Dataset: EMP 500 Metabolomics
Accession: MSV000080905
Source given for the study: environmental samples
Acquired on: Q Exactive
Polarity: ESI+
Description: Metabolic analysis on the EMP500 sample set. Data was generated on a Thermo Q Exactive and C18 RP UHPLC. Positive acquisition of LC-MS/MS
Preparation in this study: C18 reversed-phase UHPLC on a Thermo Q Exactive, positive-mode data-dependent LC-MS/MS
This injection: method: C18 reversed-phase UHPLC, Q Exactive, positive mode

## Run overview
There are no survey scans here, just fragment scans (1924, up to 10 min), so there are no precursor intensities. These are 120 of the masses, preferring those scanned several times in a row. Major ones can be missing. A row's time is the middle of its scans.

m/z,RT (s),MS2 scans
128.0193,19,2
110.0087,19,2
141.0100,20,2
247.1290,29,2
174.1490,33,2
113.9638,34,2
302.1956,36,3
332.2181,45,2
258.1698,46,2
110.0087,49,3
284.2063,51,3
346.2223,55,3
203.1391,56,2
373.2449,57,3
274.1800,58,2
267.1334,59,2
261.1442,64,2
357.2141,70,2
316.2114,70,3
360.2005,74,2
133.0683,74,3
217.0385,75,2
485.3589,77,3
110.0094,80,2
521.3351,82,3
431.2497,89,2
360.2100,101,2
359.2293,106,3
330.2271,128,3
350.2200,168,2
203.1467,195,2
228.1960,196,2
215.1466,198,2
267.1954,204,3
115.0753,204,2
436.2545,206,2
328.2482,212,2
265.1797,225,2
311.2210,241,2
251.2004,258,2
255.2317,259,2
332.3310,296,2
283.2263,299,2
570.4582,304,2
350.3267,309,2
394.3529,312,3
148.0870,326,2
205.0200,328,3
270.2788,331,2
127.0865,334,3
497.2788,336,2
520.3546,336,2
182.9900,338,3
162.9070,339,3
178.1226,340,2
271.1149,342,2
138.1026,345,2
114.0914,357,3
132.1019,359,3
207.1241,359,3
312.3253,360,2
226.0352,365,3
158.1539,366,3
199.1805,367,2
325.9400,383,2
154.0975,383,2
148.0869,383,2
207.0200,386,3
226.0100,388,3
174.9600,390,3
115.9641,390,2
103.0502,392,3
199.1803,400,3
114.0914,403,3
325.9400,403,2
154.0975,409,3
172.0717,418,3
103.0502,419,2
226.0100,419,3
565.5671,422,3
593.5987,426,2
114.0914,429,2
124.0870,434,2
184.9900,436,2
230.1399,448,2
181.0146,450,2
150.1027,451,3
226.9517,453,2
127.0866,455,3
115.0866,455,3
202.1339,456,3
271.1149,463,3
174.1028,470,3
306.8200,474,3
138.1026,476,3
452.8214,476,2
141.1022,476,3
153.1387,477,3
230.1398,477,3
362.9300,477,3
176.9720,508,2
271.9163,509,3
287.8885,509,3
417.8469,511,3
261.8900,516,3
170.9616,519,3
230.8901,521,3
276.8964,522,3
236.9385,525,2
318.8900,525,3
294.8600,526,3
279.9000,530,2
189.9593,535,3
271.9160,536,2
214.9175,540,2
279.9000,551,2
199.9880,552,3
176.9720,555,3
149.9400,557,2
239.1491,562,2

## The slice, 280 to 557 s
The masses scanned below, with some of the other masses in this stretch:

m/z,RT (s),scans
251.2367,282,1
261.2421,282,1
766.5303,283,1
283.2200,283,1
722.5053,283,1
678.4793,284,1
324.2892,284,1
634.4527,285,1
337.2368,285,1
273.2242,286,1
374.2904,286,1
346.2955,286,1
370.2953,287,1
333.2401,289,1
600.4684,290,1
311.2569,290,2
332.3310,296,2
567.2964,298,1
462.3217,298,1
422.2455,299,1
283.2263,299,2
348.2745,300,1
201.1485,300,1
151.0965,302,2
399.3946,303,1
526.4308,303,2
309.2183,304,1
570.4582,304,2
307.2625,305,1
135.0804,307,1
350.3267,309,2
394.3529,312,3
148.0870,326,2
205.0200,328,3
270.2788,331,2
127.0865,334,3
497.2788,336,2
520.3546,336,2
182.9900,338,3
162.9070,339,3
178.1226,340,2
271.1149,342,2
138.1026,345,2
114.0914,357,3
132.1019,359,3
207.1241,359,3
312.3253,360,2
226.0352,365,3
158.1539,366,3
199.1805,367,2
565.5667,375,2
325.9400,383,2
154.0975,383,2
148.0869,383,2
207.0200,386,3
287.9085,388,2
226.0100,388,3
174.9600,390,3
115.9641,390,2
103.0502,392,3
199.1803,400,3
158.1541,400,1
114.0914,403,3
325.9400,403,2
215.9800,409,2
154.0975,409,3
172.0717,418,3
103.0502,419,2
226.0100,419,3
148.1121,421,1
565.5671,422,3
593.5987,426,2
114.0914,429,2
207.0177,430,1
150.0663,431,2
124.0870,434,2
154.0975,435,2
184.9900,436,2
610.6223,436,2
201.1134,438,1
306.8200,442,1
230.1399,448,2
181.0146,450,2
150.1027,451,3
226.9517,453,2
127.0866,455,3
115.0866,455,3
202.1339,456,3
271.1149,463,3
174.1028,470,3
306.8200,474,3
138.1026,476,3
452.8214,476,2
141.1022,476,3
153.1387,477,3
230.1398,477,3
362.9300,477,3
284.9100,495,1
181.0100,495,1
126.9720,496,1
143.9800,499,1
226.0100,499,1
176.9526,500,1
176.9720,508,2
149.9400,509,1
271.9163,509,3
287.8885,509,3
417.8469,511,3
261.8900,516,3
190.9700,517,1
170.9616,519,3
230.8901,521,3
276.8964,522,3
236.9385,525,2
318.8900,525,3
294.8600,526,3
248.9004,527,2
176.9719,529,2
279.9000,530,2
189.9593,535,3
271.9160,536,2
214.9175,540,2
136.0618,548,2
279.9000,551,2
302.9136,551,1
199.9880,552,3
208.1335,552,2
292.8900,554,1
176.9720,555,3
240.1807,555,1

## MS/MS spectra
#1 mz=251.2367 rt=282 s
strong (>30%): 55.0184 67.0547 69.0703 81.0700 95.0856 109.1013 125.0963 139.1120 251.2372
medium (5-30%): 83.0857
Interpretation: The ion is C17H31O+.
Fragment ions: 251.2372 C17H31O+ precursor; 139.1120 C9H15O+ loss of C8H16; 125.0963 C8H13O+ loss of C9H18; 109.1013 C8H13+ loss of C9H18O; 95.0856 C7H11+ loss of C10H20O; 83.0857 C6H11+ loss of C11H20O; 81.0700 C6H9+ loss of C11H22O; 69.0703 C5H9+ loss of C12H22O; 67.0547 C5H7+ loss of C12H24O; 55.0184 C3H3O+ loss of C14H28

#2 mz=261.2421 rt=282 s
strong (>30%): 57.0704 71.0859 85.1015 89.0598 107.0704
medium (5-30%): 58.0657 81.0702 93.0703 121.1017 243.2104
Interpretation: Likely 2-(2-undecoxyethoxy)ethanol, CCCCCCCCCCCOCCOCCO or a close isomer (C15H32O3, [M+H]+). Likely class: Organooxygen compounds.
Fragment ions: 121.1017 C9H13+; 107.0704 C4H11O3+ loss of C11H22; 93.0703 C7H9+; 85.1015 C6H13+ loss of C9H20O3; 81.0702 C6H9+; 71.0859 C5H11+ loss of C10H22O3; 57.0704 C4H9+

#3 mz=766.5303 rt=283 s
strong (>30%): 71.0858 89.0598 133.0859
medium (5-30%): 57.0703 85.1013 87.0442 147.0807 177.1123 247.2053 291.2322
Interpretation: Tentatively CCCCCCCCCc1ccc(OCCOCCOCCOCCOCCOCCOCCOCCOCCOCCOCCOCCO)cc1 or a related isomer (C39H72O13, [M+NH4]+). Likely class: Phenol ethers.
Ranked candidates for C39H72O13 [M+NH4]+: CCCCCCCCCc1ccc(OCCOCCOCCOCCOCCOCCOCCOCCOCCOCCOCCOCCO)cc1, p=0.34; CCCCCCC(C)(C)c1ccc(OCCOCCOCCOCCOCCOCCOCCOCCOCCOCCOCCOCCO)cc1, p=0.10; CCC(C)CCC(CC)c1ccc(OCCOCCOCCOCCOCCOCCOCCOCCOCCOCCOCCOCCO)cc1, p=0.06; CCCCC(CCCC)c1ccc(OCCOCCOCCOCCOCCOCCOCCOCCOCCOCCOCCOCCO)cc1, p=0.03; not listed, p=0.47
Fragment ions: 291.2322 C19H31O2+; 247.2053 C17H27O+; 177.1123 C8H17O4+; 147.0807 C10H11O+; 133.0859 C6H13O3+; 89.0598 C4H9O2+; 87.0442 C4H7O2+; 85.1013 C6H13+; 71.0858 C5H11+; 57.0703 C4H9+

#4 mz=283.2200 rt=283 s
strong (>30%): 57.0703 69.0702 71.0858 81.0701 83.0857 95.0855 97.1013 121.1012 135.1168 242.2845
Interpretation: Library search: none. Formula: undetermined. Low-mass fragments fit 135.1168 C10H15+, 121.1012 C9H13+, 97.1013 C7H13+, 95.0855 C7H11+, 83.0857 C6H11+, 81.0701 C6H9+, 71.0858 C5H11+, 69.0702 C5H9+, 57.0703 C4H9+.

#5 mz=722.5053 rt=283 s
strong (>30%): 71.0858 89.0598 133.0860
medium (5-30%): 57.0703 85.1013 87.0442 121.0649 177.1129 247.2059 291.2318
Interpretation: Tentatively CCCCCCCCCc1ccc(OCCOCCOCCOCCOCCOCCOCCOCCOCCOCCOCCO)cc1 or a related isomer (C37H68O12, [M+NH4]+). Likely class: Phenol ethers.
Ranked candidates for C37H68O12 [M+NH4]+: CCCCCCCCCc1ccc(OCCOCCOCCOCCOCCOCCOCCOCCOCCOCCOCCO)cc1, p=0.37; CCCCCCC(C)(C)c1ccc(OCCOCCOCCOCCOCCOCCOCCOCCOCCOCCOCCO)cc1, p=0.11; CCC(C)CCC(CC)c1ccc(OCCOCCOCCOCCOCCOCCOCCOCCOCCOCCOCCO)cc1, p=0.06; not listed, p=0.46
Fragment ions: 291.2318 C19H31O2+; 247.2059 C17H27O+; 177.1129 C8H17O4+; 133.0860 C6H13O3+; 121.0649 C8H9O+; 89.0598 C4H9O2+; 87.0442 C4H7O2+; 85.1013 C6H13+; 71.0858 C5H11+; 57.0703 C4H9+

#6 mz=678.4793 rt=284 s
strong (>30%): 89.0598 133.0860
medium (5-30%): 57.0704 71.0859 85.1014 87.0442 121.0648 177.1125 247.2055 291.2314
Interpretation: Tentatively CCCCCCCCCc1ccc(OCCOCCOCCOCCOCCOCCOCCOCCOCCOCCO)cc1 or a related isomer (C35H64O11, [M+NH4]+). Likely class: Phenol ethers.
Ranked candidates for C35H64O11 [M+NH4]+: CCCCCCCCCc1ccc(OCCOCCOCCOCCOCCOCCOCCOCCOCCOCCO)cc1, p=0.18; CCCCCCC(C)(C)c1ccc(OCCOCCOCCOCCOCCOCCOCCOCCOCCOCCO)cc1, p=0.14; CC(C)CC(C)CC(C)c1ccc(OCCOCCOCCOCCOCCOCCOCCOCCOCCOCCO)cc1, p=0.06; not listed, p=0.62
Fragment ions: 291.2314 C19H31O2+; 247.2055 C17H27O+; 177.1125 C8H17O4+; 133.0860 C6H13O3+; 121.0648 C8H9O+; 89.0598 C4H9O2+; 87.0442 C4H7O2+; 85.1014 C6H13+; 71.0859 C5H11+; 57.0704 C4H9+

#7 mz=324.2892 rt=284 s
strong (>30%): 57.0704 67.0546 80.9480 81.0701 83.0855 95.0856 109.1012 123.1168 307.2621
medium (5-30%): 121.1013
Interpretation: Likely formula C20H34O2 ([M+NH4]+, ion C20H38NO2+).
Fragment ions: 307.2621 C20H35O2+ loss of NH3; 123.1168 C9H15+; 121.1013 C9H13+; 109.1012 C8H13+; 95.0856 C7H11+; 83.0855 C6H11+; 81.0701 C6H9+; 67.0546 C5H7+; 57.0704 C4H9+

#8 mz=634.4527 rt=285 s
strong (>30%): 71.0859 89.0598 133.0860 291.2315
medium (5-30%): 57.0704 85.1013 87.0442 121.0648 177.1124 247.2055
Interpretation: C33H60O10, seen as [M+NH4]+. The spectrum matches Nonoxynol-9, C(COCCOCCOCCOCCOCCOCCOCCOc1ccc(CCCCCCCCC)cc1)OCCO (MSI level 2). (Benzenoids / Phenol ethers).
Fragment ions: 291.2315 C19H31O2+; 247.2055 C17H27O+; 177.1124 C8H17O4+; 133.0860 C6H13O3+; 121.0648 C8H9O+; 89.0598 C4H9O2+; 87.0442 C4H7O2+; 85.1013 C6H13+; 71.0859 C5H11+; 57.0704 C4H9+

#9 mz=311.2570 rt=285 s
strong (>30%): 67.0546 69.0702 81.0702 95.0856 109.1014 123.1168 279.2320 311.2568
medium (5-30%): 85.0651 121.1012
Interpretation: The ion is C19H35O3+. Likely class: Fatty Acyls.
Fragment ions: 311.2568 C19H35O3+ precursor; 279.2320 C18H31O2+ loss of CH4O; 123.1168 C9H15+ loss of C10H20O3; 121.1012 C9H13+ loss of C10H22O3; 109.1014 C8H13+; 95.0856 C7H11+; 85.0651 C5H9O+; 81.0702 C6H9+; 69.0702 C5H9+; 67.0546 C5H7+

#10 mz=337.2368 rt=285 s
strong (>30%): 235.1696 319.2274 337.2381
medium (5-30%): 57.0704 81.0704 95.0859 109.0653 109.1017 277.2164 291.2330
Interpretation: The ion is C20H33O4+.
Fragment ions: 337.2381 C20H33O4+ precursor; 319.2274 C20H31O3+ loss of H2O; 291.2330 C19H31O2+ loss of CH2O2; 277.2164 C18H29O2+ loss of C2H4O2; 235.1696 C15H23O2+ loss of C5H10O2; 109.1017 C8H13+; 109.0653 C7H9O+; 95.0859 C7H11+; 81.0704 C6H9+; 57.0704 C4H9+

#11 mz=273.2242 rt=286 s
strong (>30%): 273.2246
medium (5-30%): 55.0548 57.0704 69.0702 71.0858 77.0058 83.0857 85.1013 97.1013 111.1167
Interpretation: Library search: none. Candidate ion formulas, none certain: C16H33OS+ 0.39. Low-mass fragments fit 111.1167 C8H15+, 97.1013 C7H13+, 85.1013 C6H13+, 83.0857 C6H11+, 71.0858 C5H11+, 69.0702 C5H9+, 57.0704 C4H9+, 55.0548 C4H7+.

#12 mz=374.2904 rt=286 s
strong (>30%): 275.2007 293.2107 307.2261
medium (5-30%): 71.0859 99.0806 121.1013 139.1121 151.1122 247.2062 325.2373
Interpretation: Likely formula C20H36O5 ([M+NH4]+, ion C20H40NO5+). Likely class: Fatty Acyls.
Fragment ions: 325.2373 C19H33O4+; 307.2261 C19H31O3+; 293.2107 C18H29O3+; 275.2007 C18H27O2+; 247.2062 C17H27O+; 151.1122 C10H15O+; 139.1121 C9H15O+; 121.1013 C9H13+; 99.0806 C6H11O+; 71.0859 C5H11+

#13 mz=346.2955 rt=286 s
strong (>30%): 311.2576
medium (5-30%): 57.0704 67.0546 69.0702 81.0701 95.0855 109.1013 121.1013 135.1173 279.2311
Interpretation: Likely formula C19H36O4 ([M+NH4]+, ion C19H40NO4+).
Fragment ions: 311.2576 C19H35O3+ loss of H2O + NH3; 279.2311 C18H31O2+; 135.1173 C10H15+; 121.1013 C9H13+; 109.1013 C8H13+; 95.0855 C7H11+; 81.0701 C6H9+; 69.0702 C5H9+; 67.0546 C5H7+; 57.0704 C4H9+

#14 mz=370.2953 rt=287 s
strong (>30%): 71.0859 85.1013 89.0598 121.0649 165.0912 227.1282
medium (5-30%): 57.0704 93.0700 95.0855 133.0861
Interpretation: Likely formula C21H36O4 ([M+NH4]+, ion C21H40NO4+). Likely class: Phenol ethers.
Fragment ions: 227.1282 C12H19O4+ loss of C9H21N; 165.0912 C10H13O2+; 121.0649 C8H9O+; 95.0855 C7H11+; 93.0700 C7H9+; 85.1013 C6H13+; 71.0859 C5H11+; 57.0704 C4H9+

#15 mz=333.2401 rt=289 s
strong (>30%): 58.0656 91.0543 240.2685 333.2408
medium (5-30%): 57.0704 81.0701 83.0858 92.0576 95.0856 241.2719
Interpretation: Best ion formula, uncertain: C21H33O3+. This scan alone may not settle the call.

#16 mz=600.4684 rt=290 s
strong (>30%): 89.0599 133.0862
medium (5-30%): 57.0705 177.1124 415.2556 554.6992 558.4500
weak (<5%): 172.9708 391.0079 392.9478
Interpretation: Likely Polidocanol, CCCCCCCCCCCCOCCOCCOCCOCCOCCOCCOCCOCCOCCO or a close isomer (C30H62O10, [M+NH4]+). Likely class: Organooxygen compounds.
Fragment ions: 415.2556 C18H39O10+ loss of C12H27N; 177.1124 C8H17O4+; 133.0862 C6H13O3+; 89.0599 C4H9O2+; 57.0705 C4H9+

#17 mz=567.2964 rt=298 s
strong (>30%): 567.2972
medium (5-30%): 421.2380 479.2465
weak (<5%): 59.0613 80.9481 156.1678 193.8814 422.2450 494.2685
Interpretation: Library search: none. Formula: undetermined. Losses from the precursor: C6H10O4 to 421.2380. Low-mass fragments fit 59.0613 C2H7N2+.

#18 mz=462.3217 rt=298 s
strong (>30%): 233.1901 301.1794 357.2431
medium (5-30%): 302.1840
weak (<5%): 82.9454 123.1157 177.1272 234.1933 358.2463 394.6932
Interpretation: Best ion formula, uncertain: C27H44NO5+.
Fragment ions: 357.2431 C23H33O3+ loss of C4H11NO2; 301.1794 C19H25O3+ loss of C8H19NO2; 233.1901 C16H25O+

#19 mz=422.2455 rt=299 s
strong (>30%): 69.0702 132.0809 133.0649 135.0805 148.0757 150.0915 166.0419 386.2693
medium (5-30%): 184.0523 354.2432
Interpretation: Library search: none. Formula: undetermined. Losses from the precursor: HCl to 386.2693. Low-mass fragments fit 132.0809 C9H10N+, 69.0702 C5H9+.

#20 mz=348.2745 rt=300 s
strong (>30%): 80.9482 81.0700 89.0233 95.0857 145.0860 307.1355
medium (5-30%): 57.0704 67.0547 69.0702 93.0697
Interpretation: Likely formula C18H34O5 ([M+NH4]+, ion C18H38NO5+). This scan alone may not settle the call.
Fragment ions: 145.0860 C7H13O3+; 95.0857 C7H11+; 93.0697 C7H9+; 89.0233 C3H5O3+; 81.0700 C6H9+; 69.0702 C5H9+; 67.0547 C5H7+; 57.0704 C4H9+

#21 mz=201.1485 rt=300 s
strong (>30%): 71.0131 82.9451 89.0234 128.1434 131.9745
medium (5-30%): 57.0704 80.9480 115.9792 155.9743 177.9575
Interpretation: Best ion formula, uncertain: C11H21O3+. The call may need more than this one scan.
Ranked candidates for C11H20O3 [M+H]+: octyl 3-oxopropanoate, CCCCCCCCOC(=O)CC=O, p=0.10; not listed, p=0.90
Fragment ions: 89.0234 C3H5O3+ loss of C8H16; 71.0131 C3H3O2+ loss of C8H18O; 57.0704 C4H9+ loss of C7H12O3

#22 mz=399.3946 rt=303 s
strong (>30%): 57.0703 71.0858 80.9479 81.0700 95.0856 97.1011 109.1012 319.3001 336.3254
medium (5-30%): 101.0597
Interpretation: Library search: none. Candidate ion formulas, none certain: C24H51N2O2+ 0.36. Low-mass fragments fit 109.1012 C8H13+, 97.1011 C7H13+, 95.0856 C7H11+, 81.0700 C6H9+, 71.0858 C5H11+, 57.0703 C4H9+.

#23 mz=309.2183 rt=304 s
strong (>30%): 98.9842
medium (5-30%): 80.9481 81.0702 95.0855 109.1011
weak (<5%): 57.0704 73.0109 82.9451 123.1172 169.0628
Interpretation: Tentatively Triamylphosphate, CCCCCOP(=O)(OCCCCC)OCCCCC or a related isomer (C15H33O4P, [M+H]+). Likely class: Organic phosphoric acids and derivatives.
Ranked candidates for C15H33O4P [M+H]+: Triamylphosphate, CCCCCOP(=O)(OCCCCC)OCCCCC, p=0.43; not listed, p=0.57
Fragment ions: 169.0628 C5H14O4P+ loss of C10H20; 109.1011 C8H13+; 98.9842 H4O4P+; 95.0855 C7H11+; 81.0702 C6H9+; 57.0704 C4H9+

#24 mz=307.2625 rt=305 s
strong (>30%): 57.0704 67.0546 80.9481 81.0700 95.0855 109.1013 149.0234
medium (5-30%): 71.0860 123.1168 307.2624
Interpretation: The ion is C20H35O2+. Likely class: Fatty Acyls.
Fragment ions: 307.2624 C20H35O2+ precursor; 123.1168 C9H15+ loss of C11H20O2; 109.1013 C8H13+ loss of C12H22O2; 95.0855 C7H11+; 81.0700 C6H9+; 71.0860 C5H11+; 67.0546 C5H7+; 57.0704 C4H9+

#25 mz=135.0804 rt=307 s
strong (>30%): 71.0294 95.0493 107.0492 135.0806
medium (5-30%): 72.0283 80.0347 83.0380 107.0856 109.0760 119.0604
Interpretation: The ion is C9H11O+.

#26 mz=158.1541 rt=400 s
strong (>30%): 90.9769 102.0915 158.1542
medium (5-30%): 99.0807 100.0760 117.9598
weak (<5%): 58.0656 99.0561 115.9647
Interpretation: Likely formula C9H19NO ([M+H]+, ion C9H20NO+).
Fragment ions: 158.1542 C9H20NO+ precursor; 102.0915 C5H12NO+ loss of C4H8; 100.0760 C5H10NO+ loss of C4H10; 99.0807 C6H11O+ loss of C3H9N; 58.0656 C3H8N+ loss of C6H12O

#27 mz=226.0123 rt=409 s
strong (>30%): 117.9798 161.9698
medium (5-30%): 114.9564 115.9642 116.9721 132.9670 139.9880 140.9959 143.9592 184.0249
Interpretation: Reads as inorganic or metal-containing ion.

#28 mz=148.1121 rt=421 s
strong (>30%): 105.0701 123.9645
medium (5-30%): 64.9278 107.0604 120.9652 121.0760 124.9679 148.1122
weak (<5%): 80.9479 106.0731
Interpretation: Best ion formula, uncertain: C10H14N+. This scan alone may not settle the call.

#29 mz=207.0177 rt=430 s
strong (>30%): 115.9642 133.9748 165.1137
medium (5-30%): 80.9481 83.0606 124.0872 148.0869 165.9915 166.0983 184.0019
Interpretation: Reads as inorganic or metal-containing ion. This scan alone may not settle the call.

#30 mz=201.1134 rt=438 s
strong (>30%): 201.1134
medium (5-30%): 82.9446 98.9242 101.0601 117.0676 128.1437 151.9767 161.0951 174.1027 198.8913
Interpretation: The ion is C10H17O4+. May be an in-source fragment.

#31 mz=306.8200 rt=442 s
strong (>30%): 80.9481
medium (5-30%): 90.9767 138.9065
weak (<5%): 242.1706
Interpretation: Reads as inorganic or metal-containing ion.

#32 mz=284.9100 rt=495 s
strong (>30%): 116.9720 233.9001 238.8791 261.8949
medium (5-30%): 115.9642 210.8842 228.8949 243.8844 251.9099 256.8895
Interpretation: Reads as inorganic or metal-containing ion.

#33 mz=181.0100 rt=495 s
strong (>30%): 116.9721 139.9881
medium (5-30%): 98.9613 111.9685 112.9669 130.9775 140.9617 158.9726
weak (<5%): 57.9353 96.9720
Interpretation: Reads as inorganic or metal-containing ion.

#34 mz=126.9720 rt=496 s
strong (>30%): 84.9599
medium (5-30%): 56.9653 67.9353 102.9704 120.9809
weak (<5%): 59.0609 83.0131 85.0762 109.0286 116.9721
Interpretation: Reads as inorganic or metal-containing ion.

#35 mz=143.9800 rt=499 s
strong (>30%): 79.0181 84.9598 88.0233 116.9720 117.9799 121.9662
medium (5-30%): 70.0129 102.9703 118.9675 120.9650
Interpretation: Reads as inorganic or metal-containing ion.

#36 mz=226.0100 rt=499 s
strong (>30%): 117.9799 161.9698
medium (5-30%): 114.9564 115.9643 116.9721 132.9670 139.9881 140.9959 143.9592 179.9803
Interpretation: Reads as inorganic or metal-containing ion.

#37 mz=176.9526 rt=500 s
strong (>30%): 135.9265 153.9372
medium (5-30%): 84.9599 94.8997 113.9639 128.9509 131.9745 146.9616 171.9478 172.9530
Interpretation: Reads as inorganic or metal-containing ion.

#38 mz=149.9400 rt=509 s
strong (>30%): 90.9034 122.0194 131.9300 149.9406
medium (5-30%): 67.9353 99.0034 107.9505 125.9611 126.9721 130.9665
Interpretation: Reads as inorganic or metal-containing ion.

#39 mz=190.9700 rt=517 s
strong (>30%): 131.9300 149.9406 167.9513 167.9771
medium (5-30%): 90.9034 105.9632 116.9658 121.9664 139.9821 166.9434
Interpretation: Reads as inorganic or metal-containing ion.

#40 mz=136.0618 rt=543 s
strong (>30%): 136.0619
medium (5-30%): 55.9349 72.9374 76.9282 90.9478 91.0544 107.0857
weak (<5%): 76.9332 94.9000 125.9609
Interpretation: Reads as inorganic or metal-containing ion. This scan alone may not settle the call.

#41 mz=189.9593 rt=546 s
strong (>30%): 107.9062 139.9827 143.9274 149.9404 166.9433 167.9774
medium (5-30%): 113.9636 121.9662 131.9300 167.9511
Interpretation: Reads as inorganic or metal-containing ion.

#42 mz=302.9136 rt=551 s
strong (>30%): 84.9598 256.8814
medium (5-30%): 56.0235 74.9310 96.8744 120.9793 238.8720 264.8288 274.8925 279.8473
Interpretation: Reads as inorganic or metal-containing ion.

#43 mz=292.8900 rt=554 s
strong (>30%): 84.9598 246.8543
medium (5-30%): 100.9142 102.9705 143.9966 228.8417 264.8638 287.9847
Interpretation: Reads as inorganic or metal-containing ion.

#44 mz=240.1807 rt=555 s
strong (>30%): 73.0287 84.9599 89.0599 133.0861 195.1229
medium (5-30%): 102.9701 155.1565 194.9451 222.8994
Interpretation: Tentatively 3,6,9,12-Tetraoxatetradecan-1-ol, CCOCCOCCOCCOCCO or a related isomer (C10H22O5, [M+NH4]+). Likely class: Organooxygen compounds.
Ranked candidates for C10H22O5 [M+NH4]+: 3,6,9,12-Tetraoxatetradecan-1-ol, CCOCCOCCOCCOCCO, p=0.43; not listed, p=0.57
Fragment ions: 195.1229 C8H19O5+ loss of C2H7N; 89.0599 C4H9O2+; 73.0287 C3H5O2+

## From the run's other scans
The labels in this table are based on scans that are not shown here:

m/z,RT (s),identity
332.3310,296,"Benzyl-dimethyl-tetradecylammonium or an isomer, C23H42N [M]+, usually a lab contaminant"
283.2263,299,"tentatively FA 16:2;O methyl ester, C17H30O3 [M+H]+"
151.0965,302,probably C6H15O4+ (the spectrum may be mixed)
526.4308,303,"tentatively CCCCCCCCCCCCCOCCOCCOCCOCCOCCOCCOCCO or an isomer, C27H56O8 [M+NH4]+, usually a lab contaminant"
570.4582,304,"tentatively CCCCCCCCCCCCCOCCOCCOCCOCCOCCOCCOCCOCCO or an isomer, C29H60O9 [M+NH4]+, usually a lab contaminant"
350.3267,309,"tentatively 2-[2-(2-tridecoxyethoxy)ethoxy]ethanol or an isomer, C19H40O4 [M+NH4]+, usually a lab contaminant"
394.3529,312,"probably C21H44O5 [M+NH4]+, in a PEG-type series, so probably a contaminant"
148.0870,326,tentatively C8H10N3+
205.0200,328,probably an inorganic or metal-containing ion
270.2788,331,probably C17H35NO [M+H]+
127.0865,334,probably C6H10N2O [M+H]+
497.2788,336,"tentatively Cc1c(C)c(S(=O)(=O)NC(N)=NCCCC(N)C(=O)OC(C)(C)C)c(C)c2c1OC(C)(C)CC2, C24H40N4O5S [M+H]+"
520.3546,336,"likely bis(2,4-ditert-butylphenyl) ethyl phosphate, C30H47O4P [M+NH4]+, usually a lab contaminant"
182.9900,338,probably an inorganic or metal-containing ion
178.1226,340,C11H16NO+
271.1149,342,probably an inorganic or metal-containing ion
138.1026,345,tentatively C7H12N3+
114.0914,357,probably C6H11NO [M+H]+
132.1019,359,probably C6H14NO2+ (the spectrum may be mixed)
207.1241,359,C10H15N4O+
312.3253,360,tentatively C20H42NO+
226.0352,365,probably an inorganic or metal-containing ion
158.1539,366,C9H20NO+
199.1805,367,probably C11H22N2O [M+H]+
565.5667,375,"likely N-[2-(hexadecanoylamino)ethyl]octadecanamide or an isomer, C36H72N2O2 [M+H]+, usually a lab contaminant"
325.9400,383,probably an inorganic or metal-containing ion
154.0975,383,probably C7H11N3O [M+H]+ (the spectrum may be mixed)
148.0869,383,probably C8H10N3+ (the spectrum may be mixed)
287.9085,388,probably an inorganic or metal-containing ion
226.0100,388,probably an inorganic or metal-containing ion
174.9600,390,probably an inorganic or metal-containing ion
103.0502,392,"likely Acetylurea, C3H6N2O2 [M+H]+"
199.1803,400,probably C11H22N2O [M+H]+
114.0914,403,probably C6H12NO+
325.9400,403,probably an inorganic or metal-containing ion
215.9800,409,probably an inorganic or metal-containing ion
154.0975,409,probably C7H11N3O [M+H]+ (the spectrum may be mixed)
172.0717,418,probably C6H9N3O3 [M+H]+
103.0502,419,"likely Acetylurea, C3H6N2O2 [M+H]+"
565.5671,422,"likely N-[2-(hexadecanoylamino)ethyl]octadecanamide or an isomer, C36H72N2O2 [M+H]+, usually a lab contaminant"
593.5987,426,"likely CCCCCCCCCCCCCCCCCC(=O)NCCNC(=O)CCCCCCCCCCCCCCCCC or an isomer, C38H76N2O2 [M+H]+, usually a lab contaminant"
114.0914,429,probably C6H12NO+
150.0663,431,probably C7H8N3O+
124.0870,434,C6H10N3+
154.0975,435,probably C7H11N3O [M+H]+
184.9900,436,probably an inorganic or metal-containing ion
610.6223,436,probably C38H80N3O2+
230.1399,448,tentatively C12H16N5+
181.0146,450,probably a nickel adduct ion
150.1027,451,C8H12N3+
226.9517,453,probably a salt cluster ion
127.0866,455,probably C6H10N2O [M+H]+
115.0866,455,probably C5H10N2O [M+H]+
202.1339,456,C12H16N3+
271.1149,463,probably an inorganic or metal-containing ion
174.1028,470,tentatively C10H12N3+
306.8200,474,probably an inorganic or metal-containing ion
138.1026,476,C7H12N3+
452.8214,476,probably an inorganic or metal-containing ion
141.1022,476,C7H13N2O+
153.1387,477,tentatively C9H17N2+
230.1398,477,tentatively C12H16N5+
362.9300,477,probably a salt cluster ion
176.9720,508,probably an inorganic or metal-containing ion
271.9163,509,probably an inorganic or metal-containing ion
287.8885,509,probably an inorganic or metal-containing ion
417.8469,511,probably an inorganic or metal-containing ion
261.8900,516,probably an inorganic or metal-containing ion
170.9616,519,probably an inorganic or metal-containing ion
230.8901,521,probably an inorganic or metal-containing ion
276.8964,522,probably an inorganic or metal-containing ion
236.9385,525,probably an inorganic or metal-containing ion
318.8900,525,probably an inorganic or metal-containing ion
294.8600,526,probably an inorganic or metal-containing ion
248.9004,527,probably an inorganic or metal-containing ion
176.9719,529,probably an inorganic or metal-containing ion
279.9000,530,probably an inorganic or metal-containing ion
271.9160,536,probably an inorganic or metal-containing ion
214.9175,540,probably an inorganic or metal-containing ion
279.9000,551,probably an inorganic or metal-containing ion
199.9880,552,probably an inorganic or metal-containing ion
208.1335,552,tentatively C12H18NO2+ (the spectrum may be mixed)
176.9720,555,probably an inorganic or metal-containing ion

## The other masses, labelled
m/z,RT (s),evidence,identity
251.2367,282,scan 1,C17H31O+
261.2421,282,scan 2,"likely 2-(2-undecoxyethoxy)ethanol or an isomer, C15H32O3 [M+H]+, usually a lab contaminant"
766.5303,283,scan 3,"tentatively CCCCCCCCCc1ccc(OCCOCCOCCOCCOCCOCCOCCOCCOCCOCCOCCOCCO)cc1 or an isomer, C39H72O13 [M+NH4]+, usually a lab contaminant"
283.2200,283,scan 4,not assigned
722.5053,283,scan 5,"tentatively CCCCCCCCCc1ccc(OCCOCCOCCOCCOCCOCCOCCOCCOCCOCCOCCO)cc1 or an isomer, C37H68O12 [M+NH4]+, usually a lab contaminant"
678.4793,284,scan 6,"tentatively CCCCCCCCCc1ccc(OCCOCCOCCOCCOCCOCCOCCOCCOCCOCCO)cc1 or an isomer, C35H64O11 [M+NH4]+, usually a lab contaminant"
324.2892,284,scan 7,probably C20H34O2 [M+NH4]+
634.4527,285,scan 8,"putatively Nonoxynol-9, C33H60O10 [M+NH4]+, usually a lab contaminant"
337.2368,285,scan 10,C20H33O4+
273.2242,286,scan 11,not assigned
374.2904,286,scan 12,probably C20H36O5 [M+NH4]+
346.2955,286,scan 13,probably C19H36O4 [M+NH4]+
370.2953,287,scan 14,"probably C21H36O4 [M+NH4]+, in a PEG-type series, so probably a contaminant"
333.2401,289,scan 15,tentatively C21H33O3+
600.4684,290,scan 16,"likely Polidocanol or an isomer, C30H62O10 [M+NH4]+, usually a lab contaminant"
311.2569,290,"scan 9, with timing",probably [M+H-H2O]+ of the molecule that gives 346.2955 (C19H36O4)
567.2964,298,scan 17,not assigned
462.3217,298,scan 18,tentatively C27H44NO5+
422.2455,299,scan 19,not assigned
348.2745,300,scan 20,probably C18H34O5 [M+NH4]+
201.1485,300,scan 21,tentatively C11H21O3+
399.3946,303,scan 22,not assigned
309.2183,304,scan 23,"tentatively Triamylphosphate or an isomer, C15H33O4P [M+H]+"
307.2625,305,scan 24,C20H35O2+
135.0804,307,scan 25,probably C9H11O+
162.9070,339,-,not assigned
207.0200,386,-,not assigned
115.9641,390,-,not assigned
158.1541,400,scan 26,probably C9H19NO [M+H]+
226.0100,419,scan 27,probably an inorganic or metal-containing ion
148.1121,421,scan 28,tentatively C10H14N+
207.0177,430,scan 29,probably an inorganic or metal-containing ion
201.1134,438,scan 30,probably C10H17O4+
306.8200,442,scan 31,probably an inorganic or metal-containing ion
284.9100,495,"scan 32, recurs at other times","probably an inorganic or metal-containing ion (perhaps background, or a peak's tail)"
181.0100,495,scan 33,probably an inorganic or metal-containing ion
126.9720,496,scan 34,probably an inorganic or metal-containing ion
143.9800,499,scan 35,probably an inorganic or metal-containing ion
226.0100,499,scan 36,probably an inorganic or metal-containing ion
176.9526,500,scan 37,probably an inorganic or metal-containing ion
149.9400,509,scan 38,probably an inorganic or metal-containing ion
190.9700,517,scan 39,probably an inorganic or metal-containing ion
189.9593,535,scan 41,probably an inorganic or metal-containing ion
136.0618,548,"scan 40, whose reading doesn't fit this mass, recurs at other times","not assigned (perhaps background, or a peak's tail)"
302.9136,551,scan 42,probably an inorganic or metal-containing ion
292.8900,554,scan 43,probably an inorganic or metal-containing ion
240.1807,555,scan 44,"tentatively 3,6,9,12-Tetraoxatetradecan-1-ol or an isomer, C10H22O5 [M+NH4]+, usually a lab contaminant"

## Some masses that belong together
- At 286 s, 2 masses probably come from one molecule, C19H36O4: 346.2955 [M+NH4]+ and 311.2569 [M+H-H2O]+.